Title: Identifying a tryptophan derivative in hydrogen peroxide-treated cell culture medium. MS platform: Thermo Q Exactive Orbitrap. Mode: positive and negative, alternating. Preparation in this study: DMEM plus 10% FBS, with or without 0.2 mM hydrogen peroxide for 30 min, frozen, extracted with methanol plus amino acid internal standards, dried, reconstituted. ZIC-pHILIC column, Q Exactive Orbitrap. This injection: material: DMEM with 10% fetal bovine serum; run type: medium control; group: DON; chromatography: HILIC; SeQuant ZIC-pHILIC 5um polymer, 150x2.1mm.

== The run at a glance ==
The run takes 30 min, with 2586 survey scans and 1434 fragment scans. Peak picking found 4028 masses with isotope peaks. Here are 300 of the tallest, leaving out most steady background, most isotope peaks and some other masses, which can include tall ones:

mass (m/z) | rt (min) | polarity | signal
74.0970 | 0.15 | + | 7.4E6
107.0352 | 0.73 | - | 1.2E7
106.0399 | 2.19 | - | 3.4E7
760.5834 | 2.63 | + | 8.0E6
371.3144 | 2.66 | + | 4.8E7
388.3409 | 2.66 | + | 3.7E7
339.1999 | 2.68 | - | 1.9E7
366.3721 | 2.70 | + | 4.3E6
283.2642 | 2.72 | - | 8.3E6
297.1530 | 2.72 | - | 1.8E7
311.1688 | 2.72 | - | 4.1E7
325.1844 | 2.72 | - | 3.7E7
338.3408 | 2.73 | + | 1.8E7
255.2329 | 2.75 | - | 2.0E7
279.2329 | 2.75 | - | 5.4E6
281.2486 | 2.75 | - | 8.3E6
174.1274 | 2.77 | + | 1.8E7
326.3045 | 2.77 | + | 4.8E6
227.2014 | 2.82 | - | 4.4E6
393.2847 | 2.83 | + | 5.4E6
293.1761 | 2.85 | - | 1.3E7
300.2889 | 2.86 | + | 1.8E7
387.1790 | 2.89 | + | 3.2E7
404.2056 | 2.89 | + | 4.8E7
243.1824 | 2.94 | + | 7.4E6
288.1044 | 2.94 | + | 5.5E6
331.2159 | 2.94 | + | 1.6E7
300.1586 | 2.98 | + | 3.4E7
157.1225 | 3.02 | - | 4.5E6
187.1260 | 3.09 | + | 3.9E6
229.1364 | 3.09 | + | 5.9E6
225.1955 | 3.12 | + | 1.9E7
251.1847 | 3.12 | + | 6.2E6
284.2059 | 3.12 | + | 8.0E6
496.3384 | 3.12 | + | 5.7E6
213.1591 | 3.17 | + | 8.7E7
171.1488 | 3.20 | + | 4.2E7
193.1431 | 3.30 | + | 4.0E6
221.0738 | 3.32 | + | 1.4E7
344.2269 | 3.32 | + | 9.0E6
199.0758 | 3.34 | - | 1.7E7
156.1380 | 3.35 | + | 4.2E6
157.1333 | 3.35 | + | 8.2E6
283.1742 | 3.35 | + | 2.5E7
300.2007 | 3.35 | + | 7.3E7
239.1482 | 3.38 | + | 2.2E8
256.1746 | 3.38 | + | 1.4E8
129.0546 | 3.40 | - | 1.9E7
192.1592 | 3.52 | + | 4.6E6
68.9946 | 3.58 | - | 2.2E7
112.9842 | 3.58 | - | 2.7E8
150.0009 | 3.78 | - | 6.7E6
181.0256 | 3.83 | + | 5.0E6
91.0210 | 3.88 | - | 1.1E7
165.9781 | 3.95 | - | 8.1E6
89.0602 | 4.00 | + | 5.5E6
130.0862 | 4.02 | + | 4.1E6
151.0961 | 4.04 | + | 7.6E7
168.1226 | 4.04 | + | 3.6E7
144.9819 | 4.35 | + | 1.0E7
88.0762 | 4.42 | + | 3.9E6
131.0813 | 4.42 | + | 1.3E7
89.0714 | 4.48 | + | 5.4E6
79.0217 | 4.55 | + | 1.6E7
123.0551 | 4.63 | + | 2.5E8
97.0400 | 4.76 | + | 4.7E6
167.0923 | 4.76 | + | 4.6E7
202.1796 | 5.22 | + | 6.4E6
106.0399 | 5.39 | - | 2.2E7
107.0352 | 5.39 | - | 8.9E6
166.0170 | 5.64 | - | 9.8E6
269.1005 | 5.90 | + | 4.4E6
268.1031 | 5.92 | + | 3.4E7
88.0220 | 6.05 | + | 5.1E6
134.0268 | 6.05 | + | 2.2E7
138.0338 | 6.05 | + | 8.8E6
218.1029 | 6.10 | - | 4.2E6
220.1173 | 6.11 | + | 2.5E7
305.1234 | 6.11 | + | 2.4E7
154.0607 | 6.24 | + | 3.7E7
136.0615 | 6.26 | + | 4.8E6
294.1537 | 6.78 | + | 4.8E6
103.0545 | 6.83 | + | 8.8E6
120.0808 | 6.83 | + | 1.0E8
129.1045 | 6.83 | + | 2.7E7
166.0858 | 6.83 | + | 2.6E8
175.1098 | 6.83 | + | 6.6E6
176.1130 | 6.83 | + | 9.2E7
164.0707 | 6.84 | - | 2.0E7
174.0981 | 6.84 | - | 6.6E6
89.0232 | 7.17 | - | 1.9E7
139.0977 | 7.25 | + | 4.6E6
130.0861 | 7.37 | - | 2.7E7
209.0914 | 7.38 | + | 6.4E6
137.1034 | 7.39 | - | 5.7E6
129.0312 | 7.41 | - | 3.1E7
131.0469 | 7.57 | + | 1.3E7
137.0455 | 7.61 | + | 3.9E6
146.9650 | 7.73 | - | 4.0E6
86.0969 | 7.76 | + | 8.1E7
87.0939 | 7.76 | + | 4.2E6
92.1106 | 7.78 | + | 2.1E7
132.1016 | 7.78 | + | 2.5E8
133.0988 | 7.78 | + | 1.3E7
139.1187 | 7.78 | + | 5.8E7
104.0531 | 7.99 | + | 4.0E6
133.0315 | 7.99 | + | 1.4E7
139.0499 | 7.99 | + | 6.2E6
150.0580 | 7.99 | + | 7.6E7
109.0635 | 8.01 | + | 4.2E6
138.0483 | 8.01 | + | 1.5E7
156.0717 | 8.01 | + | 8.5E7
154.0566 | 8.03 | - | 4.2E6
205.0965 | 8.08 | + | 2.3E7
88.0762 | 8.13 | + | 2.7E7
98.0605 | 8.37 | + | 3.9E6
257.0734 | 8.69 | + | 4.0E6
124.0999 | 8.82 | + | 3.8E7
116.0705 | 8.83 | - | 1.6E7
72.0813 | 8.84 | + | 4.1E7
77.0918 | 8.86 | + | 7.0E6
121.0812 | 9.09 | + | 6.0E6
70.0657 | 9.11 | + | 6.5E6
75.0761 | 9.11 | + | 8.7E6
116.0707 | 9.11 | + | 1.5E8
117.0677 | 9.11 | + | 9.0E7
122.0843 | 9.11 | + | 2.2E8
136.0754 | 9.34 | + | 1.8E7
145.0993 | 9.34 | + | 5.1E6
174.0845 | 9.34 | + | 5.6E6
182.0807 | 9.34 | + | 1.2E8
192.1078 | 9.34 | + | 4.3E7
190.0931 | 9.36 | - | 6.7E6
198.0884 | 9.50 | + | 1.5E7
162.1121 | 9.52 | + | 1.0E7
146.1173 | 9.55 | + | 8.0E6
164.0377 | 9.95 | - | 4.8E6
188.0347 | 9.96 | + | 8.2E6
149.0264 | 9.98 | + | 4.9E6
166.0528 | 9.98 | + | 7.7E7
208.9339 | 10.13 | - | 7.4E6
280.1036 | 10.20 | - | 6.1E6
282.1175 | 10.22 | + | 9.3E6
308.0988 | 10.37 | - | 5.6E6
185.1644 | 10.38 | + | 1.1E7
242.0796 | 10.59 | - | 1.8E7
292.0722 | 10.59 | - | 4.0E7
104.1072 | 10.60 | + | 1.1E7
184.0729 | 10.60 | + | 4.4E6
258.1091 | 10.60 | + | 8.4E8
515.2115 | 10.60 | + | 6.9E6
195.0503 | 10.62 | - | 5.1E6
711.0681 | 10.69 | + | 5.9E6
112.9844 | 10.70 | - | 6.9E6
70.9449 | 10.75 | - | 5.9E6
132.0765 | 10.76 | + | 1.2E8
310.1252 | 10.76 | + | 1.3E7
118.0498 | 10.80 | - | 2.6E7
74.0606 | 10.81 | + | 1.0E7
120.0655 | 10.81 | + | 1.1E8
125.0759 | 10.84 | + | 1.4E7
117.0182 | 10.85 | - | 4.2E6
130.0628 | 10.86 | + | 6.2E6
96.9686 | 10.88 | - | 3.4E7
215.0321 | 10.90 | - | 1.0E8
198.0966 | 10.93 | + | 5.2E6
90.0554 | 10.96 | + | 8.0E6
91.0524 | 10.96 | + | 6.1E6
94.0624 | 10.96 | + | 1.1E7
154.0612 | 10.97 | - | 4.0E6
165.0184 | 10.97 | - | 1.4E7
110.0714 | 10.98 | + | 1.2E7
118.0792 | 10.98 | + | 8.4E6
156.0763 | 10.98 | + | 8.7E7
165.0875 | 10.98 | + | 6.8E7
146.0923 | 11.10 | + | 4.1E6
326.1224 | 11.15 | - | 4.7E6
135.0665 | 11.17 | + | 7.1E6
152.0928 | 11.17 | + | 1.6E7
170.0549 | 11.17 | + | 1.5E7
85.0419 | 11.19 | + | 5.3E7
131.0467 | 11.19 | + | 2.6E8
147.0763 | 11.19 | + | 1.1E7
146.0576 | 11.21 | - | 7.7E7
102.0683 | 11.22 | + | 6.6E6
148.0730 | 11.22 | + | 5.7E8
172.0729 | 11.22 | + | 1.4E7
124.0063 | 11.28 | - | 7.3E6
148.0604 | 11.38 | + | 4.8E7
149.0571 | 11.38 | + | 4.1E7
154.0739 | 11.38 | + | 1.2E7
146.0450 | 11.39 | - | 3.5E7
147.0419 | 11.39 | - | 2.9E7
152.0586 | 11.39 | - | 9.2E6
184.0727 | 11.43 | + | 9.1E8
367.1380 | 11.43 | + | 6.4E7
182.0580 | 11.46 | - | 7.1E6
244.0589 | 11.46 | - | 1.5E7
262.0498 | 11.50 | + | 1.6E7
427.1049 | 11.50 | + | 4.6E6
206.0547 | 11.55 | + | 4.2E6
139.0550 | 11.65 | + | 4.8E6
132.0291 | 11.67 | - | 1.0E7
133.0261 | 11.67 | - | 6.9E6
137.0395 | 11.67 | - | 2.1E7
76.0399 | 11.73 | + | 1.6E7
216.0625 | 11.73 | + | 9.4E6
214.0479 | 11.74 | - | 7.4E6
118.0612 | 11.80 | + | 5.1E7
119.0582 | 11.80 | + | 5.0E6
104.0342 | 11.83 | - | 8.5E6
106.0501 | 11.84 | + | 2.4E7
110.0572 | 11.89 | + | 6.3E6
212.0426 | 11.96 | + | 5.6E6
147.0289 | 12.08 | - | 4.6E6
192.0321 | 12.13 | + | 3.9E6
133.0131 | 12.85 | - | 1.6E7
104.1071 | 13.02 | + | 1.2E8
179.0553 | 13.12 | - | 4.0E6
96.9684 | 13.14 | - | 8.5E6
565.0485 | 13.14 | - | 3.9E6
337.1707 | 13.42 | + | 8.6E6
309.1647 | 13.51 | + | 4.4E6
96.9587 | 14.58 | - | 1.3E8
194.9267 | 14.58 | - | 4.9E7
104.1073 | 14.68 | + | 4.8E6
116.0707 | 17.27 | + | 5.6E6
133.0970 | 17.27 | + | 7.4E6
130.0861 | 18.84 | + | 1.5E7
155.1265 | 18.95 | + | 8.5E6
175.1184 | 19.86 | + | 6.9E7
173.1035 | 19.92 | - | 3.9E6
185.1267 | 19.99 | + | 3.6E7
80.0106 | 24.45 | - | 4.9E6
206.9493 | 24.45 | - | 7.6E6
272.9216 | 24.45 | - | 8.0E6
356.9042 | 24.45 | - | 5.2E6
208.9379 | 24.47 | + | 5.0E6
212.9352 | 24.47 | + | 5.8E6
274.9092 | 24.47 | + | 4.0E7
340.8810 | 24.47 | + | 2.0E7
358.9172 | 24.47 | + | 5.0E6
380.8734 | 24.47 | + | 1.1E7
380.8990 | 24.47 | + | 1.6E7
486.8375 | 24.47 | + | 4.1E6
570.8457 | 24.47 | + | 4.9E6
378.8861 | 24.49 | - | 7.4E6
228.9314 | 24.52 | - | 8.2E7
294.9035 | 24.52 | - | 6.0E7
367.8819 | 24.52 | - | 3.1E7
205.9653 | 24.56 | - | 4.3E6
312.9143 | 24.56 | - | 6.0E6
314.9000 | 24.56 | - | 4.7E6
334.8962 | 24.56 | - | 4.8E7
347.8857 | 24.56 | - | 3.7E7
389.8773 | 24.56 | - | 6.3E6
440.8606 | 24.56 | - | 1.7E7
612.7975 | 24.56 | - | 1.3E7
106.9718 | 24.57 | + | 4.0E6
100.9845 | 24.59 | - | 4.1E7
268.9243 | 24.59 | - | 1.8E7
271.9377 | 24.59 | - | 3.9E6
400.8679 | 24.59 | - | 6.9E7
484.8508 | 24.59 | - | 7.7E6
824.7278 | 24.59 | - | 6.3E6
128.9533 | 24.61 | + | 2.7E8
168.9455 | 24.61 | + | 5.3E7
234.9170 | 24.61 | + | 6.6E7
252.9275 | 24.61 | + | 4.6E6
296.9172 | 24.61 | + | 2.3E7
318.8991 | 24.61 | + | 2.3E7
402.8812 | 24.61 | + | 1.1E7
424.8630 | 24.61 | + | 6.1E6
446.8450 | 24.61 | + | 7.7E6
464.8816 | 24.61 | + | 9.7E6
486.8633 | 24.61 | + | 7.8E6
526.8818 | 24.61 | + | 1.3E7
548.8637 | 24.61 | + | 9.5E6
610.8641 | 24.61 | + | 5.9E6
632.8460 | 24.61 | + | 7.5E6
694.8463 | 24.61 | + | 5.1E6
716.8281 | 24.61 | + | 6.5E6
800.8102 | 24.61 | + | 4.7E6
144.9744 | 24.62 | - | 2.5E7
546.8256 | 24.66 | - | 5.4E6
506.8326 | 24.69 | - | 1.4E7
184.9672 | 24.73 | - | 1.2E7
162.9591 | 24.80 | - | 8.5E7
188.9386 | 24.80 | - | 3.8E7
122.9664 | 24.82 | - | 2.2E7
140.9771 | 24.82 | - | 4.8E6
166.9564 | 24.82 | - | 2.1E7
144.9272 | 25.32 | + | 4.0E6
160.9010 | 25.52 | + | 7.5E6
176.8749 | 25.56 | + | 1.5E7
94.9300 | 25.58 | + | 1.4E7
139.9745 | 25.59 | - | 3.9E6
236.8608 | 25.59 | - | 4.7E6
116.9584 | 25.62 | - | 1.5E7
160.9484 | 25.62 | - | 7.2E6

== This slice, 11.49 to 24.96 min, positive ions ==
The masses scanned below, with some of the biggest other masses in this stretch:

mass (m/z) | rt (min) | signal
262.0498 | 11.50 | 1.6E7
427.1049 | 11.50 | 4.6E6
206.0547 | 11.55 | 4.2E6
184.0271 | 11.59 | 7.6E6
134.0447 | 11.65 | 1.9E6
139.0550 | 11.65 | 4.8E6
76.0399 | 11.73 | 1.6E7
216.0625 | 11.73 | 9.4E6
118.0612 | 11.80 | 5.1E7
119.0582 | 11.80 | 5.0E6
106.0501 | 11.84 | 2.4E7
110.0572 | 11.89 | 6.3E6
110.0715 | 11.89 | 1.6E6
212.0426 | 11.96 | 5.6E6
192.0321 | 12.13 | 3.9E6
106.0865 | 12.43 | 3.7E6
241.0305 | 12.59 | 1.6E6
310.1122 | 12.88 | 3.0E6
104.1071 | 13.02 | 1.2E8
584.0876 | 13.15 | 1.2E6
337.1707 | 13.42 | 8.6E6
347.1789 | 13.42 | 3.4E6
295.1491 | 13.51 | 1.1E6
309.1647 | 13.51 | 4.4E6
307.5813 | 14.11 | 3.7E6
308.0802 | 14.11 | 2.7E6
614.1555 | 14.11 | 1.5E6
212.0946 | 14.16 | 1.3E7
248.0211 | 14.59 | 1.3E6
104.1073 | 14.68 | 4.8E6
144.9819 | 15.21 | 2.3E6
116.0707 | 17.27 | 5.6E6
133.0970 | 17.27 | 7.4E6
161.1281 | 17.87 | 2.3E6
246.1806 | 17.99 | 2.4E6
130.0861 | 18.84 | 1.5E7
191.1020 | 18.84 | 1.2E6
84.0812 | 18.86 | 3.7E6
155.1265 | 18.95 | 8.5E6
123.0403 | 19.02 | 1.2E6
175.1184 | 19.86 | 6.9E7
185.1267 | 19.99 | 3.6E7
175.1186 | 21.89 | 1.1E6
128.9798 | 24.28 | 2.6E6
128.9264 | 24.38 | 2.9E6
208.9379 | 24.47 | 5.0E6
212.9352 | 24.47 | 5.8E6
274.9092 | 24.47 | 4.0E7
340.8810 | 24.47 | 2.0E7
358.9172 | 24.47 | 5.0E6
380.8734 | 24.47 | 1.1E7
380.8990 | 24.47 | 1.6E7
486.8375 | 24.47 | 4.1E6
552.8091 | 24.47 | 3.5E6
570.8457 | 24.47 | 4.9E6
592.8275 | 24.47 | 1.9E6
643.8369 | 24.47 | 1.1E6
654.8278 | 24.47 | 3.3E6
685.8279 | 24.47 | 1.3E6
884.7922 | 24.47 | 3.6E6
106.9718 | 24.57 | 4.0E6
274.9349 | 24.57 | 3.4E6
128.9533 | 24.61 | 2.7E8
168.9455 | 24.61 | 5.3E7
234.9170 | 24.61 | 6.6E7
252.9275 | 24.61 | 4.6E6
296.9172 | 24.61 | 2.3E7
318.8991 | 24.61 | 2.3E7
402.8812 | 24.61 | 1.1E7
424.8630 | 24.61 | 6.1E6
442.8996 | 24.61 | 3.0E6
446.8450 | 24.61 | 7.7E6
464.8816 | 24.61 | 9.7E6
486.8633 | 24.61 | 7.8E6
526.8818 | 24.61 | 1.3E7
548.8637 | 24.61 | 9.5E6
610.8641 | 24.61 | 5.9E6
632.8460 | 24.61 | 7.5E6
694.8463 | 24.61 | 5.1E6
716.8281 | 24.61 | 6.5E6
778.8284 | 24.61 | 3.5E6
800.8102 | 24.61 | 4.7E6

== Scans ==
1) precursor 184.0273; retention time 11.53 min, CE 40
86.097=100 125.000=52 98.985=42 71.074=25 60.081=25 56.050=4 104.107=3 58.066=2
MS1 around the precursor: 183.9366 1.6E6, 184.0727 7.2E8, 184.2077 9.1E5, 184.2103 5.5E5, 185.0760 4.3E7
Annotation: No confident formula. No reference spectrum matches. The spectrum may be mixed.

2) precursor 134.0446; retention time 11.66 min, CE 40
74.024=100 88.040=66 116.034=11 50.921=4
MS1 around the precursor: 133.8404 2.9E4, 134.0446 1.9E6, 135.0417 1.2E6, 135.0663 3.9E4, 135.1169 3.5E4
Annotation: Best structure, with high confidence: Aspartic acid, NC(CC(=O)O)C(=O)O (C4H7NO4, [M+H]+). Class: Carboxylic acids and derivatives.
Candidates for C4H7NO4 [M+H]+, with the chance of each:
97% Aspartic acid, NC(CC(=O)O)C(=O)O
3% something else
Annotated peaks:
116.034 C4H6NO3+ (H2O lost)
88.040 C3H6NO2+ (CH2O2 lost)
74.024 C2H4NO2+ (C2H4O2 lost)

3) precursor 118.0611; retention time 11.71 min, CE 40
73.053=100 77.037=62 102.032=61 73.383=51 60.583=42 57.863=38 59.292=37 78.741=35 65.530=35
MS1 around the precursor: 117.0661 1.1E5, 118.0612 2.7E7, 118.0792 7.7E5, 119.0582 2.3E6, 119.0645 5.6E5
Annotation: The ion is C3H8N3O2+. This scan alone may not settle the call. Some main peaks are unassigned, so the spectrum may be mixed.

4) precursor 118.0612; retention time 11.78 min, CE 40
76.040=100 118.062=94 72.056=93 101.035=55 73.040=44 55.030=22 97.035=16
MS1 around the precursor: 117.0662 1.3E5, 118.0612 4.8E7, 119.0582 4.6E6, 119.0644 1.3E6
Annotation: Likely formula C3H7N3O2 ([M+H]+, ion C3H8N3O2+). Class: Carboxylic acids and derivatives.
Annotated peaks:
118.062 precursor
101.035 C3H5N2O2+ (NH3 lost)
76.040 C2H6NO2+ (CH2N2 lost)
73.040 C2H5N2O+ (CH3NO lost)
55.030 C2H3N2+ (CH5NO2 lost)

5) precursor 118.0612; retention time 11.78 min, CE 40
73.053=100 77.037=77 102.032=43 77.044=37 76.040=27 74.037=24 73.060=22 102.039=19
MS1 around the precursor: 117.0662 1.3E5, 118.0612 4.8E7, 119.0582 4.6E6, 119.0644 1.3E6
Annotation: The ion is C3H8N3O2+. This scan alone may not settle the call. Some main peaks are unassigned, so the spectrum may be mixed.

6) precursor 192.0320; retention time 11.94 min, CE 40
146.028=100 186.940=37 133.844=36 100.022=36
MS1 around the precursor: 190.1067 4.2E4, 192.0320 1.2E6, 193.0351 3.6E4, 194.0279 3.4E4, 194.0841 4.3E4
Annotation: The ion is C6H10NO4S+. Class: Carboxylic acids and derivatives.
Candidates for C6H9NO4S [M+H]+, with the chance of each:
23% 2-methyl-1,3-thiazolidine-2,4-dicarboxylic acid, CC1(C(=O)O)NC(C(=O)O)CS1
4% thiomorpholine-3,5-dicarboxylic acid, O=C(O)C1CSCC(C(=O)O)N1
73% something else
Annotated peaks:
146.028 C5H8NO2S+ (CH2O2 lost)
100.022 C4H6NS+ (C2H4O4 lost)

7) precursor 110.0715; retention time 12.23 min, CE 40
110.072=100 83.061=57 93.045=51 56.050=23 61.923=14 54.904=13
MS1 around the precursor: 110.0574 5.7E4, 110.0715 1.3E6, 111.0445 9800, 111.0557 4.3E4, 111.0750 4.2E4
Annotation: Likely formula C5H7N3 ([M+H]+, ion C5H8N3+).
Annotated peaks:
110.072 precursor
93.045 C5H5N2+ (NH3 lost)
83.061 C4H7N2+ (HCN lost)
56.050 C3H6N+ (C2H2N2 lost)

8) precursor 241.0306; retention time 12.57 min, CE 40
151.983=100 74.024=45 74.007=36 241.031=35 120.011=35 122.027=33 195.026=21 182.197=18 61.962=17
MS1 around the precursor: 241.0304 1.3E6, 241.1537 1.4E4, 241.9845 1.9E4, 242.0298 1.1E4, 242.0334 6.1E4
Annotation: Putatively Cystine (C6H12N2O4S2, [M+H]+): NC(CSSCC(N)C(=O)O)C(=O)O. Class: Organic acids and derivatives > Carboxylic acids and derivatives.
Annotated peaks:
241.031 precursor
195.026 C5H11N2O2S2+ (CH2O2 lost)
151.983 C3H6NO2S2+ (C3H7NO2 lost)
122.027 C3H8NO2S+
120.011 C3H6NO2S+
74.024 C2H4NO2+
74.007 C2H4NS+

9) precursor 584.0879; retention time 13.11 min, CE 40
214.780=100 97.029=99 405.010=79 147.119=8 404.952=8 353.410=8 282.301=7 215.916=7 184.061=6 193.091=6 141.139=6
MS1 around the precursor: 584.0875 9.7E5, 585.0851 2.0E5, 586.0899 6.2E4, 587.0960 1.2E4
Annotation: Tentative composition C15H28N3O17P2+. Class: Pyrimidine nucleotides.
Annotated peaks:
405.010 C9H15N2O12P2+
184.061 C8H10NO4+
141.139 C8H17N2+
97.029 C5H5O2+

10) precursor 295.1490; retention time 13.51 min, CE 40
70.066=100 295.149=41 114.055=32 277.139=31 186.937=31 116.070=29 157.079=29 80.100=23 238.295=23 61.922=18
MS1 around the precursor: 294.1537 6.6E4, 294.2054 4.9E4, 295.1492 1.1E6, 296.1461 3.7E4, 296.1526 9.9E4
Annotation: Mass differences fit H2O to 277.139. Ranked ion formulas (unconfirmed): C11H23N2O7+, score 0.70. Top candidate: [M+H]+ of C11H22N2O7. Under C11H23N2O7+: fragment formulas: 277.139 C11H21N2O6+, 116.070 C5H10NO2+, 114.055 C5H8NO2+, 70.066 C4H8N+. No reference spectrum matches.

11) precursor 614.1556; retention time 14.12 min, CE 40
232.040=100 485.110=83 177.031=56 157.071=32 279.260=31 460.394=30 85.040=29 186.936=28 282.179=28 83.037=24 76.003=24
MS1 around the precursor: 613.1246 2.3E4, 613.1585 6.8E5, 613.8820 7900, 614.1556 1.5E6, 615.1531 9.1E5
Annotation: No confident formula. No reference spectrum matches.

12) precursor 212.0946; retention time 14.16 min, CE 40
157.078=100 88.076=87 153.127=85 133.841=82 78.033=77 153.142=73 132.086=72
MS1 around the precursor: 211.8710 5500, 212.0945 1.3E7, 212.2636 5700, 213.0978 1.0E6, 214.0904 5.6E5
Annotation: The ion is C7H18NO4S+. This scan alone may not settle the call. Some main peaks are unassigned, so the spectrum may be mixed.

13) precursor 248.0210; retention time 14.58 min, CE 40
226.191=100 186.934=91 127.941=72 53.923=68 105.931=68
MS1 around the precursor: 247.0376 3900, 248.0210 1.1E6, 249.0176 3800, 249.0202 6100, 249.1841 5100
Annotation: Reads as inorganic or metal-containing ion.

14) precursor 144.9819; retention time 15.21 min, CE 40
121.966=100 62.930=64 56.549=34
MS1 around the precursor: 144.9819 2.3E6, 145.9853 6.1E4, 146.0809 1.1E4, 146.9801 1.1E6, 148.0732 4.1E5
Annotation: Reads as inorganic or metal-containing ion.

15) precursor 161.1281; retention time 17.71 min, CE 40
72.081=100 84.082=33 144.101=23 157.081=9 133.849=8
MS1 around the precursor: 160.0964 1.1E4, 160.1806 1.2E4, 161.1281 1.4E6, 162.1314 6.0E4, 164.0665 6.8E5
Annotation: The ion is C7H17N2O2+. Class: Carboxylic acids and derivatives.
Annotated peaks:
144.101 C7H14NO2+ (NH3 lost)
84.082 C5H10N+ (C2H7NO2 lost)
72.081 C4H10N+ (C3H7NO2 lost)

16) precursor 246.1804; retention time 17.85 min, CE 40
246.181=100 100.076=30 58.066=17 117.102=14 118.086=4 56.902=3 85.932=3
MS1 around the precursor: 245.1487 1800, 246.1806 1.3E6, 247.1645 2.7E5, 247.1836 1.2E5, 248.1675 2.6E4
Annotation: The ion is C11H24N3O3+. Class: Carboxylic acids and derivatives.
Candidates for C11H24N3O3 [M]+, with the chance of each:
22% C[N+](C)(C)CC(=O)NCCCCC(N)C(=O)O
12% C[N+](C)(C)CC(=O)NC(CCCCN)C(=O)O (in silico)
66% something else
Annotated peaks:
246.181 precursor
118.086 C5H12NO2+
117.102 C5H13N2O+
100.076 C5H10NO+
58.066 C3H8N+

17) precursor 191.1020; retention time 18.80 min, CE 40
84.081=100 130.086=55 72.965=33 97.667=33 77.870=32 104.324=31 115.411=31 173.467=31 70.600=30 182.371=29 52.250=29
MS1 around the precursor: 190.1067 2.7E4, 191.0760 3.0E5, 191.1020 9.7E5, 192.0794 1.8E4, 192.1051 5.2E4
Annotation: The ion is C7H15N2O4+. Some main peaks are unassigned, so the spectrum may be mixed.

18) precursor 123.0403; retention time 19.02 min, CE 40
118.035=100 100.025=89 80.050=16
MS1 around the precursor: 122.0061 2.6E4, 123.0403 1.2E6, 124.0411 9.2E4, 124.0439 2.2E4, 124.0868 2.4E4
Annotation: Probably not a sample metabolite as such: magnesium adduct ion, MgC4H7N2O+.

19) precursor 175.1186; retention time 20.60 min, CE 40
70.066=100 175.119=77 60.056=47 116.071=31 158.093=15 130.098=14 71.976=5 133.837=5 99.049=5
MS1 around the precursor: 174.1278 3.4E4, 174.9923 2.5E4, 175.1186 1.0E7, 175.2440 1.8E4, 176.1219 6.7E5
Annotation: [M+H]+, C6H14N4O2, C(=N)(N)NCCCC(N)C(=O)O, Arginine [level 2]. Compound class: Organic acids and derivatives / Carboxylic acids and derivatives.
Annotated peaks:
175.119 precursor
158.093 C6H12N3O2+ (NH3 lost)
130.098 C5H12N3O+ (CH3NO lost)
116.071 C5H10NO2+ (*CCCC(N)C(=O)O)
70.066 C4H8N+

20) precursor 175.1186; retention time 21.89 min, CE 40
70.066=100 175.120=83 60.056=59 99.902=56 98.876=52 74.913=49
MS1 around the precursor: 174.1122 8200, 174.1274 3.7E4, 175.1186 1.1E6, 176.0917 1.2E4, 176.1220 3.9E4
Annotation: Tentatively Arginine, NC(N)=NCCCC(N)C(=O)O or a related isomer (C6H14N4O2, [M+H]+). Class: Carboxylic acids and derivatives.
Candidates for C6H14N4O2 [M+H]+, with the chance of each:
44% Arginine, NC(N)=NCCCC(N)C(=O)O
4% 3-amino-5-(diaminomethylideneamino)pentanoic acid, N=C(N)NCCC(N)CC(=O)O
52% something else
Annotated peaks:
175.120 precursor
70.066 C4H8N+

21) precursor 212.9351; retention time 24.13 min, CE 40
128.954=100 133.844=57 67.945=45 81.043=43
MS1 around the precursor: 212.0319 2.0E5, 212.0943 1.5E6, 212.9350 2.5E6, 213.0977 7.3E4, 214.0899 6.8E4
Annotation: Reads as inorganic or metal-containing ion.

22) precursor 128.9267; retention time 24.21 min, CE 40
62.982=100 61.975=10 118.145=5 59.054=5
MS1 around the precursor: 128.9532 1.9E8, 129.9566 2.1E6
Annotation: Reads as inorganic or metal-containing ion. The spectrum may be mixed.

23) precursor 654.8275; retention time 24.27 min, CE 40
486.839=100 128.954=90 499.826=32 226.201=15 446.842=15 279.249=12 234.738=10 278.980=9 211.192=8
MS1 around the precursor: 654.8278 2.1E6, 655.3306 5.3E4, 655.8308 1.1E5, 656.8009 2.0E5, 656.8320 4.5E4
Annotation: Reads as inorganic or metal-containing ion.

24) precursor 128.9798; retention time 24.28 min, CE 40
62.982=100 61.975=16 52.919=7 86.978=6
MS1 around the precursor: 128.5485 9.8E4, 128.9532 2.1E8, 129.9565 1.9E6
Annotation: Reads as inorganic or metal-containing ion. The spectrum may be mixed.

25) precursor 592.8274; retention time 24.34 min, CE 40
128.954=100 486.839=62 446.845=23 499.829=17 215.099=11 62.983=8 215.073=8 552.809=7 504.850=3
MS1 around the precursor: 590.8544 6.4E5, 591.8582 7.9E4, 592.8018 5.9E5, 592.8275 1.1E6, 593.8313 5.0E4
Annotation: Reads as inorganic or metal-containing ion.

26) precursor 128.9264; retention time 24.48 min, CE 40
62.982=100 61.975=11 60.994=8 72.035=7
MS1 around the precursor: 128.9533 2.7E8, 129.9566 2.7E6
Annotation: Reads as inorganic or metal-containing ion. The spectrum may be mixed.

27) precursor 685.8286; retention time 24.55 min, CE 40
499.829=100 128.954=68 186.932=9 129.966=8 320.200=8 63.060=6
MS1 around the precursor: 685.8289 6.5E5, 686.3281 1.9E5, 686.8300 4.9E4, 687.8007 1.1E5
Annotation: Reads as inorganic or metal-containing ion.

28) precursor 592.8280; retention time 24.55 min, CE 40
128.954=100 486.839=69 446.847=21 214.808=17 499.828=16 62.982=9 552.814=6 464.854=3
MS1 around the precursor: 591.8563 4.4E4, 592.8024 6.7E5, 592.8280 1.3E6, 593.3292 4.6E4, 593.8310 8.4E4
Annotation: Reads as inorganic or metal-containing ion.

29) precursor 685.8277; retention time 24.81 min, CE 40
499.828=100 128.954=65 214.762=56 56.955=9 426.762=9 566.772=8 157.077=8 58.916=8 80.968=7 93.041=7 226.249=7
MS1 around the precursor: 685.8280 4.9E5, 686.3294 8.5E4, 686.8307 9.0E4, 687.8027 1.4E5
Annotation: Reads as inorganic or metal-containing ion.

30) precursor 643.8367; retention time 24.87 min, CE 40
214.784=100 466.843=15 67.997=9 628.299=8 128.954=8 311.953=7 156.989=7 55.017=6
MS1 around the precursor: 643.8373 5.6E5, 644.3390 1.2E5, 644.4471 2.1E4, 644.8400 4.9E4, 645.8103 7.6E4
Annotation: Reads as inorganic or metal-containing ion.

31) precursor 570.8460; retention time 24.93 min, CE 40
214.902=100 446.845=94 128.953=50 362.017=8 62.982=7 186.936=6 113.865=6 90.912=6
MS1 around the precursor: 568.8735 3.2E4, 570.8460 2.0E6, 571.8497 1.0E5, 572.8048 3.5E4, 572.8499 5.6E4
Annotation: Reads as inorganic or metal-containing ion.

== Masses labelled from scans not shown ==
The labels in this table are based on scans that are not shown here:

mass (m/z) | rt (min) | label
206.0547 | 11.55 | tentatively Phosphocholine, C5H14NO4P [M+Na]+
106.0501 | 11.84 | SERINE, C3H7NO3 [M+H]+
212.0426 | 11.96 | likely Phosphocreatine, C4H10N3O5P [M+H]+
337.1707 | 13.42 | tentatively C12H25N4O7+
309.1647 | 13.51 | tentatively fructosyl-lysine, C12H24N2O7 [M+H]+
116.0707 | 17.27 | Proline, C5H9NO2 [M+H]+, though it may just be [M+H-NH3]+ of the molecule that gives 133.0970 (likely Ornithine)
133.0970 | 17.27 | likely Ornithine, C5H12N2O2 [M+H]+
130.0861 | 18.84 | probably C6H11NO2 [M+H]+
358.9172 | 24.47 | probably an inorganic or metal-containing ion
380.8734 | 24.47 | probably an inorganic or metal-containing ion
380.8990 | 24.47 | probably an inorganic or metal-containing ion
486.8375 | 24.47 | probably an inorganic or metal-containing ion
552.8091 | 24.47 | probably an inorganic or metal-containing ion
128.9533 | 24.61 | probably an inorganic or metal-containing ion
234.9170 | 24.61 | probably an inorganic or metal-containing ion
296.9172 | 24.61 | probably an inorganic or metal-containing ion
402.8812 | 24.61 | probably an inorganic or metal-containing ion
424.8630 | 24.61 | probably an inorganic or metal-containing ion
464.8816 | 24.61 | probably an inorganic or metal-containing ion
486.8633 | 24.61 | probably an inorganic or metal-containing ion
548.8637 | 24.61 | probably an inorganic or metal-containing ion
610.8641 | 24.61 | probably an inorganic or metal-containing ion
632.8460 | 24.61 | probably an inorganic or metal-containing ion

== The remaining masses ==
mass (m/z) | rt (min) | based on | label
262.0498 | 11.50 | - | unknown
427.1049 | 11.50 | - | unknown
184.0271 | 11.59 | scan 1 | unknown
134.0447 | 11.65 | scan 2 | Aspartic acid, C4H7NO4 [M+H]+
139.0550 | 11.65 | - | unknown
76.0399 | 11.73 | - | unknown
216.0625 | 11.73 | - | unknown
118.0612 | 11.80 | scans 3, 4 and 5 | probably C3H7N3O2 [M+H]+
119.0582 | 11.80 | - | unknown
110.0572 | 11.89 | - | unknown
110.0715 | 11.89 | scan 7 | probably C5H7N3 [M+H]+
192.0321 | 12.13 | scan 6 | C6H10NO4S+
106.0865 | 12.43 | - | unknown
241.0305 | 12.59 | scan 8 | putatively Cystine, C6H12N2O4S2 [M+H]+
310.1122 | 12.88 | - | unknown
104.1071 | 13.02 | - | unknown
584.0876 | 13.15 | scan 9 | tentatively C15H28N3O17P2+
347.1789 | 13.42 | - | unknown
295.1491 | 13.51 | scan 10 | unknown
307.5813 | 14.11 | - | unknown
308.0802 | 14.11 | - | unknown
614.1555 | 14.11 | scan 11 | unknown
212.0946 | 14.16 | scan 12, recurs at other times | probably C7H18NO4S+ (the spectrum may be mixed) (perhaps background, or a peak's tail)
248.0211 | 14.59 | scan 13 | probably an inorganic or metal-containing ion
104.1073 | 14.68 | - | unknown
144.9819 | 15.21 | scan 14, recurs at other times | probably an inorganic or metal-containing ion (perhaps background, or a peak's tail)
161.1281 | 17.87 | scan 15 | C7H17N2O2+
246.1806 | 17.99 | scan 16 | C11H24N3O3+
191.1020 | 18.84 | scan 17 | probably C7H15N2O4+ (the spectrum may be mixed)
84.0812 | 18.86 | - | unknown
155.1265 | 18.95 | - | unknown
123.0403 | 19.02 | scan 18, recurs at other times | probably a magnesium adduct ion (perhaps background, or a peak's tail)
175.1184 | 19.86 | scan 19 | putatively Arginine, C6H14N4O2 [M+H]+
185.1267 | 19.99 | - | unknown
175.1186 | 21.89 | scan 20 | tentatively Arginine or an isomer, C6H14N4O2 [M+H]+
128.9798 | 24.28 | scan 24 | probably an inorganic or metal-containing ion
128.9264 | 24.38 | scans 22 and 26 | probably an inorganic or metal-containing ion
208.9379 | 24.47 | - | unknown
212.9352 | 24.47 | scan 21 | probably an inorganic or metal-containing ion
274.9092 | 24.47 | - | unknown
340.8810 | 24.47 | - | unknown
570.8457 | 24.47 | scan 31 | probably an inorganic or metal-containing ion
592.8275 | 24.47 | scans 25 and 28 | probably an inorganic or metal-containing ion
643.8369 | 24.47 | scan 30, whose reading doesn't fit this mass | unknown
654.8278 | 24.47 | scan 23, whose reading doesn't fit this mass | unknown
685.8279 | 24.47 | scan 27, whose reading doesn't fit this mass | unknown
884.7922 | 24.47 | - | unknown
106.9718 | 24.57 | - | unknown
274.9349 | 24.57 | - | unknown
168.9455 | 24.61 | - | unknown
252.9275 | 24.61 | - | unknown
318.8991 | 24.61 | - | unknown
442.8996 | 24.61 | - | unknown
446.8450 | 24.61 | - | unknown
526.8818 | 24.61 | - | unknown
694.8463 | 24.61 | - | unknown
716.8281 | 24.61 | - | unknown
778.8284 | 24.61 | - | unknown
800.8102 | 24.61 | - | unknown